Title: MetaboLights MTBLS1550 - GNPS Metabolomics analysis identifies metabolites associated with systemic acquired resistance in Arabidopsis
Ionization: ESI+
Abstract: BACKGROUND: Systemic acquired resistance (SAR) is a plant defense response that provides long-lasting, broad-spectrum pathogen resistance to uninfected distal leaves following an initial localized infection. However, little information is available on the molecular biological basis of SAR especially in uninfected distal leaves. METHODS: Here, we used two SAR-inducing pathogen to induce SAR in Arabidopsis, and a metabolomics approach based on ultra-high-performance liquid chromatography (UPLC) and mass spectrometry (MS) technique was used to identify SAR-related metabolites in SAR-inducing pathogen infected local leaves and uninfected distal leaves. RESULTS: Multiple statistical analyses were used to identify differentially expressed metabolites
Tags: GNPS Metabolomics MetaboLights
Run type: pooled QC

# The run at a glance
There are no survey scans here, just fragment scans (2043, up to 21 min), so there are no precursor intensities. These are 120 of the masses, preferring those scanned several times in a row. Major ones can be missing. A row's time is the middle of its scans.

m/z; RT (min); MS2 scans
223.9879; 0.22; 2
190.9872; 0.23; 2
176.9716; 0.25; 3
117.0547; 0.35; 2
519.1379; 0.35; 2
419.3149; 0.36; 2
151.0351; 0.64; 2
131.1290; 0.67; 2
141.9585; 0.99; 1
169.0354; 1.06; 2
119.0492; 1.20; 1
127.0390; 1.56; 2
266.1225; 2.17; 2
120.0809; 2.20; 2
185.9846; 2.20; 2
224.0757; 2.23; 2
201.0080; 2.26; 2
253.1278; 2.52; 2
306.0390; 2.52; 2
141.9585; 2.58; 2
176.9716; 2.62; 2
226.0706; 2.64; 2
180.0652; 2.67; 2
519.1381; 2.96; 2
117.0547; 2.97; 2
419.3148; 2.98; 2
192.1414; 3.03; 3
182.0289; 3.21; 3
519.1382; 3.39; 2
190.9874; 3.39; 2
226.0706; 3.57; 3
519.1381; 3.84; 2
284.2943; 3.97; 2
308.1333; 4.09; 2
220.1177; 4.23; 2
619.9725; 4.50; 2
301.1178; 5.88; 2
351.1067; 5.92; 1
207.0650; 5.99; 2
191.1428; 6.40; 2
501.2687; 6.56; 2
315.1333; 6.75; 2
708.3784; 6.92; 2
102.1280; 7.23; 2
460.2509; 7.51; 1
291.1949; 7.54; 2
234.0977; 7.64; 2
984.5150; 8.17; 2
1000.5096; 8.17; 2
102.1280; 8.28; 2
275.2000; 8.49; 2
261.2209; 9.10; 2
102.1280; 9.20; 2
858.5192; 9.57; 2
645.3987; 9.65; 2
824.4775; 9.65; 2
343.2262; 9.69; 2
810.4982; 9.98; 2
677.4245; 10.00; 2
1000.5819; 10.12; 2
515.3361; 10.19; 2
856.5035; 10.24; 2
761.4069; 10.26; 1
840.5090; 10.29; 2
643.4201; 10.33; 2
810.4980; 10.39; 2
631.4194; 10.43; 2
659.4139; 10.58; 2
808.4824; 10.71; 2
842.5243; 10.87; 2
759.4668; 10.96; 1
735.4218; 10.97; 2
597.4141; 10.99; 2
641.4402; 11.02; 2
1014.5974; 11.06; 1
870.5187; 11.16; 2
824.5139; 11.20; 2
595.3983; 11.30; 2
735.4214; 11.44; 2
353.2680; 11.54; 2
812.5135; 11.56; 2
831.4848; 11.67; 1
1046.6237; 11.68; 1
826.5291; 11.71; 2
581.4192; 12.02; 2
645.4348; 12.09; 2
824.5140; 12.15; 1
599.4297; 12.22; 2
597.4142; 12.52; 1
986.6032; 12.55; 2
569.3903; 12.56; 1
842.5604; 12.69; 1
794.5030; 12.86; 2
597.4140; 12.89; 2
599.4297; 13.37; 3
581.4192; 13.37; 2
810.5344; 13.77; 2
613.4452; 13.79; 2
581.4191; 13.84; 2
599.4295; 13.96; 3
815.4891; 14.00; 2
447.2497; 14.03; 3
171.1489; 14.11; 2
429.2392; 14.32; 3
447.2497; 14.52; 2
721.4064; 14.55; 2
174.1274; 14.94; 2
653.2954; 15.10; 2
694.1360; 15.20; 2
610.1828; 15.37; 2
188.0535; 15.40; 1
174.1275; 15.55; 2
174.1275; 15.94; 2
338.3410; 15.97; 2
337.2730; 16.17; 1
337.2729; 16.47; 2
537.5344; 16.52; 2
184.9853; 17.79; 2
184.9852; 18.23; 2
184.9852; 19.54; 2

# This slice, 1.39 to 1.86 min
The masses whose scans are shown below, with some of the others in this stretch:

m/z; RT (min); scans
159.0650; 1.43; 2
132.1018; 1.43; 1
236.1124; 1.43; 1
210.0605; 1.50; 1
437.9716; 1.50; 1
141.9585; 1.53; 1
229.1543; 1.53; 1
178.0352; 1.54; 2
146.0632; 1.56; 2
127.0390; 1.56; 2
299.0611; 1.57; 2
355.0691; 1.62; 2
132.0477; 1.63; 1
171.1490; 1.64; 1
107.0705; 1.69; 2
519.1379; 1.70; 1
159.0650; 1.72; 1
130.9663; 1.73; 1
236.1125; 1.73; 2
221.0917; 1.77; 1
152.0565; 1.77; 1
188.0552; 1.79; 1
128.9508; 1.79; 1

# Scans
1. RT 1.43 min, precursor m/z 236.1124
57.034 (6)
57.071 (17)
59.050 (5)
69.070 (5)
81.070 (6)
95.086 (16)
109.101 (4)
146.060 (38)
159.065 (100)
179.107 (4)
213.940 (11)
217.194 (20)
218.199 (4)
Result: Ion formula probably C9H18NO6+. Confidence 0.84.
Peak assignments: m/z 57.034 C3H5O+ (loss of C6H13NO5); m/z 57.071 C4H9+ (loss of C5H9NO6); m/z 59.050 C3H7O+ (loss of C6H11NO5); m/z 69.070 C5H9+ (loss of C4H9NO6); m/z 81.070 C6H9+ (loss of C3H9NO6); m/z 95.086 C7H11+ (loss of C2H7NO6); m/z 109.101 C8H13+ (loss of CH5NO6); m/z 146.060 C9H8NO+; m/z 159.065 C7H11O4+ (loss of C2H7NO2)

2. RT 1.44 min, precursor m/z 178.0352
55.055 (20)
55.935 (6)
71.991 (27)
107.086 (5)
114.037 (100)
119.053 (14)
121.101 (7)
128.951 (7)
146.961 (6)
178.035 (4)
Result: Likely sulforaphane, C[S+]([O-])CCCCN=C=S (C6H11NOS2, [M+H]+). Confidence 0.74.
Peak assignments: m/z 55.055 C4H7+ (loss of C2H5NOS2); m/z 71.991 C2H2NS+ (loss of C4H10OS); m/z 114.037 C5H8NS+ from *CCCCN=C=S; m/z 119.053 C5H11OS+ from *CCCC[S+](C)[O-]; m/z 178.035 precursor
Structure candidates for C6H11NOS2 [M+H]+, most likely first: sulforaphane, C[S+]([O-])CCCCN=C=S (0.74); none of these (0.26)

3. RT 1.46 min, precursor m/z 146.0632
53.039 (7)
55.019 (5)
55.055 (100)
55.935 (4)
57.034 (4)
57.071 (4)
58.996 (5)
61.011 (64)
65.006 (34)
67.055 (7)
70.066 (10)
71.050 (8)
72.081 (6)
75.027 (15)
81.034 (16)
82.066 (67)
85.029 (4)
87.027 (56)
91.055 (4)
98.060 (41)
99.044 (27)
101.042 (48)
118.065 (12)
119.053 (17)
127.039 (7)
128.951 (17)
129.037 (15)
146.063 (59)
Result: [M+H]+ of C6H11NOS; best candidate, uncertain: 5-methylsulfinylpentyl nitrile, C[S+]([O-])CCCCC#N. Confidence 0.64. Likely class: Sulfoxides.
Peak assignments: m/z 53.039 C4H5+ (loss of C2H7NOS); m/z 55.019 C3H3O+ (loss of C3H9NS); m/z 55.055 C4H7+ (loss of C2H5NOS); m/z 57.034 C3H5O+ (loss of C3H7NS); m/z 57.071 C4H9+ (loss of C2H3NOS); m/z 58.996 C2H3S+ (loss of C4H9NO); m/z 61.011 C2H5S+ (loss of C4H7NO); m/z 65.006 CH5OS+ (loss of C5H7N); m/z 67.055 C5H7+ (loss of CH5NOS); m/z 70.066 C4H8N+ (loss of C2H4OS); m/z 71.050 C4H7O+ (loss of C2H5NS); m/z 72.081 C4H10N+ (loss of C2H2OS); m/z 75.027 C3H7S+ (loss of C3H5NO); m/z 81.034 C5H5O+; m/z 82.066 C5H8N+ (loss of CH4OS); m/z 87.027 C4H7S+ (loss of C2H5NO); m/z 98.060 C5H8NO+ (loss of CH4S); m/z 101.042 C5H9S+ (loss of CH3NO); m/z 119.053 C5H11OS+ (loss of HCN); m/z 129.037 C6H9OS+ (loss of NH3); m/z 146.063 precursor
Structure candidates for C6H11NOS [M+H]+, most likely first: 5-methylsulfinylpentyl nitrile, C[S+]([O-])CCCCC#N (0.64); none of these (0.36)

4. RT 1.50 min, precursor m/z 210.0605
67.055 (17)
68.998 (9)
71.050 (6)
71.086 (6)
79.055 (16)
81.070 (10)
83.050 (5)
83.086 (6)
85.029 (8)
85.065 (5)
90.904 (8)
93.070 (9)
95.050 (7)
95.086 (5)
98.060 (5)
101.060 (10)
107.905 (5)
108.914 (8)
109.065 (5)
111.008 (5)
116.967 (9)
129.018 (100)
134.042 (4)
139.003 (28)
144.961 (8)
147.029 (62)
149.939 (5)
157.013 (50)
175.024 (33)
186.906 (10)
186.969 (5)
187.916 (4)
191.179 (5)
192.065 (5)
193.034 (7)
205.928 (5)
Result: Likely Citric acid, O=C(O)CC(O)(CC(=O)O)C(=O)O (C6H8O7, [M+NH4]+). Confidence 0.87. Likely class: Carboxylic acids and derivatives.
Peak assignments: m/z 67.055 C5H7+ (loss of CH5NO7); m/z 68.998 C3HO2+; m/z 71.050 C4H7O+ (loss of C2H5NO6); m/z 83.050 C5H7O+ (loss of CH5NO6); m/z 85.029 C4H5O2+ (loss of C2H7NO5); m/z 85.065 C5H9O+ (loss of CH3NO6); m/z 101.060 C5H9O2+ (loss of CH3NO5); m/z 111.008 C5H3O3+; m/z 129.018 C5H5O4+; m/z 147.029 C5H7O5+ (loss of CH5NO2); m/z 157.013 C6H5O5+ (loss of 2 H2O + NH3); m/z 175.024 C6H7O6+ (loss of H2O + NH3); m/z 193.034 C6H9O7+ (loss of NH3)
Structure candidates for C6H8O7 [M+NH4]+, most likely first: Citric acid, O=C(O)CC(O)(CC(=O)O)C(=O)O (0.87); none of these (0.13)

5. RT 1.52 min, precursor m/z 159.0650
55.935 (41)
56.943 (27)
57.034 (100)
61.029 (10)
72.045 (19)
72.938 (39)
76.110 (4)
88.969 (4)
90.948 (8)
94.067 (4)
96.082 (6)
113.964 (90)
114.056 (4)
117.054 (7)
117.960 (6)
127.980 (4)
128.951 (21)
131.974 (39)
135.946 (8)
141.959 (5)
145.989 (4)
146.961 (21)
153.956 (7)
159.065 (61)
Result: Ion formula C7H11O4+; adduct and structure open. This scan alone may not settle the call. Some main peaks are unassigned, so the spectrum may be mixed.

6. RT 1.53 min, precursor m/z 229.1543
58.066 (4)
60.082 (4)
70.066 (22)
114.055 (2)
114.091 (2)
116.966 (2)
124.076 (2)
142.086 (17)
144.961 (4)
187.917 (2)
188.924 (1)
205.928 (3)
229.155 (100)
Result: Ion formula C11H21N2O3+; adduct and structure open. Confidence 0.99. Likely class: Carboxylic acids and derivatives.
Peak assignments: m/z 58.066 C3H8N+ (loss of C8H13NO3); m/z 60.082 C3H10N+ (loss of C8H11NO3); m/z 70.066 C4H8N+ (loss of C7H13NO3); m/z 114.055 C5H8NO2+ (loss of C6H13NO); m/z 114.091 C6H12NO+ (loss of C5H9NO2); m/z 124.076 C7H10NO+ (loss of C4H11NO2); m/z 142.086 C7H12NO2+ (loss of C4H9NO); m/z 229.155 precursor

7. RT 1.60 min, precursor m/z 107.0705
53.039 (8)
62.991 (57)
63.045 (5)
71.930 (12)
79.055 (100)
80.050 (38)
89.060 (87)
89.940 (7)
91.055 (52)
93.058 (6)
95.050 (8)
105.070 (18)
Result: Ion formula C4H11O3+; adduct and structure open. Some main peaks are unassigned, so the spectrum may be mixed.

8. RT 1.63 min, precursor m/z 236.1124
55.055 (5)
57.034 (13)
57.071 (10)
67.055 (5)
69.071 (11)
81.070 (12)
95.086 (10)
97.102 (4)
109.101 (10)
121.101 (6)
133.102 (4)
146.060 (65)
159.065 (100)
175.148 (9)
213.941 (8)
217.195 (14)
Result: Ion formula C9H18NO6+; adduct and structure open. Confidence 1.00.
Peak assignments: m/z 55.055 C4H7+ (loss of C5H11NO6); m/z 57.034 C3H5O+ (loss of C6H13NO5); m/z 57.071 C4H9+ (loss of C5H9NO6); m/z 67.055 C5H7+ (loss of C4H11NO6); m/z 69.071 C5H9+ (loss of C4H9NO6); m/z 81.070 C6H9+ (loss of C3H9NO6); m/z 95.086 C7H11+ (loss of C2H7NO6); m/z 97.102 C7H13+ (loss of C2H5NO6); m/z 109.101 C8H13+ (loss of CH5NO6); m/z 159.065 C7H11O4+ (loss of C2H7NO2)

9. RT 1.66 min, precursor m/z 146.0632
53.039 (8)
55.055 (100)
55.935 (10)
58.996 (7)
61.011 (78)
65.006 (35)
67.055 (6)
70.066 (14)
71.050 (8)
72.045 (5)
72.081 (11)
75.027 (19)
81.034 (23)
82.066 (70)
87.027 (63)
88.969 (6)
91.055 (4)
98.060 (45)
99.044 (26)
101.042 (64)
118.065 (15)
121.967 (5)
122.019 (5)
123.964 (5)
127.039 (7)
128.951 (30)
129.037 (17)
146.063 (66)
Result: Tentatively 5-methylsulfinylpentyl nitrile, C[S+]([O-])CCCCC#N or a related isomer (C6H11NOS, [M+H]+). Confidence 0.50.
Peak assignments: m/z 53.039 C4H5+ (loss of C2H7NOS); m/z 55.055 C4H7+ (loss of C2H5NOS); m/z 58.996 C2H3S+ (loss of C4H9NO); m/z 61.011 C2H5S+ (loss of C4H7NO); m/z 65.006 CH5OS+ (loss of C5H7N); m/z 67.055 C5H7+ (loss of CH5NOS); m/z 70.066 C4H8N+ (loss of C2H4OS); m/z 71.050 C4H7O+ (loss of C2H5NS); m/z 72.045 C3H6NO+ (loss of C3H6S); m/z 72.081 C4H10N+ (loss of C2H2OS); m/z 75.027 C3H7S+ (loss of C3H5NO); m/z 81.034 C5H5O+; m/z 82.066 C5H8N+ (loss of CH4OS); m/z 87.027 C4H7S+ (loss of C2H5NO); m/z 98.060 C5H8NO+ (loss of CH4S); m/z 101.042 C5H9S+ (loss of CH3NO); m/z 129.037 C6H9OS+ (loss of NH3); m/z 146.063 precursor
Structure candidates for C6H11NOS [M+H]+, most likely first: 5-methylsulfinylpentyl nitrile, C[S+]([O-])CCCCC#N (0.24); CSCCCCC#[N+][O-] (in silico) (0.03); none of these (0.73)

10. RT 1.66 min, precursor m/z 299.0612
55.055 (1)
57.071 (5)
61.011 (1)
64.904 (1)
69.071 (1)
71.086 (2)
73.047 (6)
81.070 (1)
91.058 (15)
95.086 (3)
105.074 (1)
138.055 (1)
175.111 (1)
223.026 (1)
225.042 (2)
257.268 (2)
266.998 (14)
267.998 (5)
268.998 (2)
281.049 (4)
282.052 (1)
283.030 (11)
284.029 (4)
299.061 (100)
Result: Probably not a sample metabolite as such: iron adduct ion, FeC9H23O5S+. Confidence 0.63.

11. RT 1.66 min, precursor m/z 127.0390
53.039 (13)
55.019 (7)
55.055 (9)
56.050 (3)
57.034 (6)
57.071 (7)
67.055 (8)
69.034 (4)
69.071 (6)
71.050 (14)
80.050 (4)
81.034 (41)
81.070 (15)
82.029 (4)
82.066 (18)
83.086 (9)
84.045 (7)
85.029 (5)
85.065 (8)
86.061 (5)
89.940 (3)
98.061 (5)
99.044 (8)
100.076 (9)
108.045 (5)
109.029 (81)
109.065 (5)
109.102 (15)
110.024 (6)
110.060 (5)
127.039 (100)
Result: Ion formula C6H7O3+; adduct and structure open. Confidence 1.00.
Peak assignments: m/z 53.039 C4H5+ (loss of C2H2O3); m/z 55.019 C3H3O+ (loss of C3H4O2); m/z 55.055 C4H7+ (loss of C2O3); m/z 57.034 C3H5O+ (loss of C3H2O2); m/z 69.034 C4H5O+ (loss of C2H2O2); m/z 71.050 C4H7O+ (loss of C2O2); m/z 81.034 C5H5O+ (loss of CH2O2); m/z 85.029 C4H5O2+ (loss of C2H2O); m/z 99.044 C5H7O2+ (loss of CO); m/z 109.029 C6H5O2+ (loss of H2O); m/z 127.039 precursor

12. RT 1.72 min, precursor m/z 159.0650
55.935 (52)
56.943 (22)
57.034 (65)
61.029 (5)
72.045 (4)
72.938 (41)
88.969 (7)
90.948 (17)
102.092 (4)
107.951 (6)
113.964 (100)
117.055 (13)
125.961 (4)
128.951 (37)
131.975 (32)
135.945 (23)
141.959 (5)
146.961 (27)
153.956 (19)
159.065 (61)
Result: Ion formula C7H11O4+; adduct and structure open. Possibly formed in the source. Some main peaks are unassigned, so the spectrum may be mixed.

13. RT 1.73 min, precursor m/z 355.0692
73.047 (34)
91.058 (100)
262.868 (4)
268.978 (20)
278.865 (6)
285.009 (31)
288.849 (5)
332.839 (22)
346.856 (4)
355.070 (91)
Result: Reads as siloxane background ion. Confidence 0.95.

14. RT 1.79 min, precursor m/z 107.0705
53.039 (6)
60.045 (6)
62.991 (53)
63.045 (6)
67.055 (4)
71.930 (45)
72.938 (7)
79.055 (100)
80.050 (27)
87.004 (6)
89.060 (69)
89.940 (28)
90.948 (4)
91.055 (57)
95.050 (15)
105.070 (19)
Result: Ion formula C4H11O3+; adduct and structure open. Some main peaks are unassigned, so the spectrum may be mixed.

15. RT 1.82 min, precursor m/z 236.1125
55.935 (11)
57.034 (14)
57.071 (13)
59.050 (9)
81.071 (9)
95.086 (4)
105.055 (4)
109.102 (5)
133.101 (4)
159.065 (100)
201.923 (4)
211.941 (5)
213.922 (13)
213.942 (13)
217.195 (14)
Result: [M+NH4]+ of C9H14O6; best candidate, uncertain: triacetin, CC(=O)OCC(COC(C)=O)OC(C)=O. Confidence 0.56.
Peak assignments: m/z 57.034 C3H5O+ (loss of C6H13NO5); m/z 57.071 C4H9+ (loss of C5H9NO6); m/z 59.050 C3H7O+ (loss of C6H11NO5); m/z 81.071 C6H9+ (loss of C3H9NO6); m/z 95.086 C7H11+ (loss of C2H7NO6); m/z 105.055 C4H9O3+ (loss of C5H9NO3); m/z 109.102 C8H13+ (loss of CH5NO6); m/z 159.065 C7H11O4+ (loss of C2H7NO2)
Structure candidates for C9H14O6 [M+NH4]+, most likely first: triacetin, CC(=O)OCC(COC(C)=O)OC(C)=O (0.56); dimethyl 3-acetyloxypentanedioate, COC(=O)CC(CC(=O)OC)OC(C)=O (0.04); none of these (0.40)

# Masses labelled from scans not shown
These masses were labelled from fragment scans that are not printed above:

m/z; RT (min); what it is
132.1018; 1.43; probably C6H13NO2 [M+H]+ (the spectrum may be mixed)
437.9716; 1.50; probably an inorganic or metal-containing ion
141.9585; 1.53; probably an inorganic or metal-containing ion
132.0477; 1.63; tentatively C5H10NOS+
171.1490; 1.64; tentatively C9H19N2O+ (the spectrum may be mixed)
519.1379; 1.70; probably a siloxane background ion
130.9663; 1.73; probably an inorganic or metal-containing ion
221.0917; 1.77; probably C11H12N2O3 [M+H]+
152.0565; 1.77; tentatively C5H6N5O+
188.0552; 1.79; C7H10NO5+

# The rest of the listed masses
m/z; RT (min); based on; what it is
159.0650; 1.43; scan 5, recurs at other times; probably C7H11O4+ (the spectrum may be mixed) (perhaps background, or a peak's tail)
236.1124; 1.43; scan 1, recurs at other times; tentatively C9H18NO6+ (perhaps background, or a peak's tail)
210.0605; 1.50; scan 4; likely Citric acid, C6H8O7 [M+NH4]+
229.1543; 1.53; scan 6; C11H21N2O3+
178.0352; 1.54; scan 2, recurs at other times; likely sulforaphane, C6H11NOS2 [M+H]+ (perhaps background, or a peak's tail)
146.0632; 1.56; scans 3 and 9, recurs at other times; tentatively 5-methylsulfinylpentyl nitrile, C6H11NOS [M+H]+ (perhaps background, or a peak's tail)
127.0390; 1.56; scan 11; C6H7O3+
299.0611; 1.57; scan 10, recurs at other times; probably an iron adduct ion (perhaps background, or a peak's tail)
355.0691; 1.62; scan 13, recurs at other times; probably a siloxane background ion (perhaps background, or a peak's tail)
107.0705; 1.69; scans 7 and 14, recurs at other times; probably C4H11O3+ (the spectrum may be mixed) (perhaps background, or a peak's tail)
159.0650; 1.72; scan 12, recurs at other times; probably C7H11O4+ (the spectrum may be mixed) (perhaps background, or a peak's tail)
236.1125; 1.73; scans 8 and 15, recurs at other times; tentatively triacetin, C9H14O6 [M+NH4]+ (perhaps background, or a peak's tail)
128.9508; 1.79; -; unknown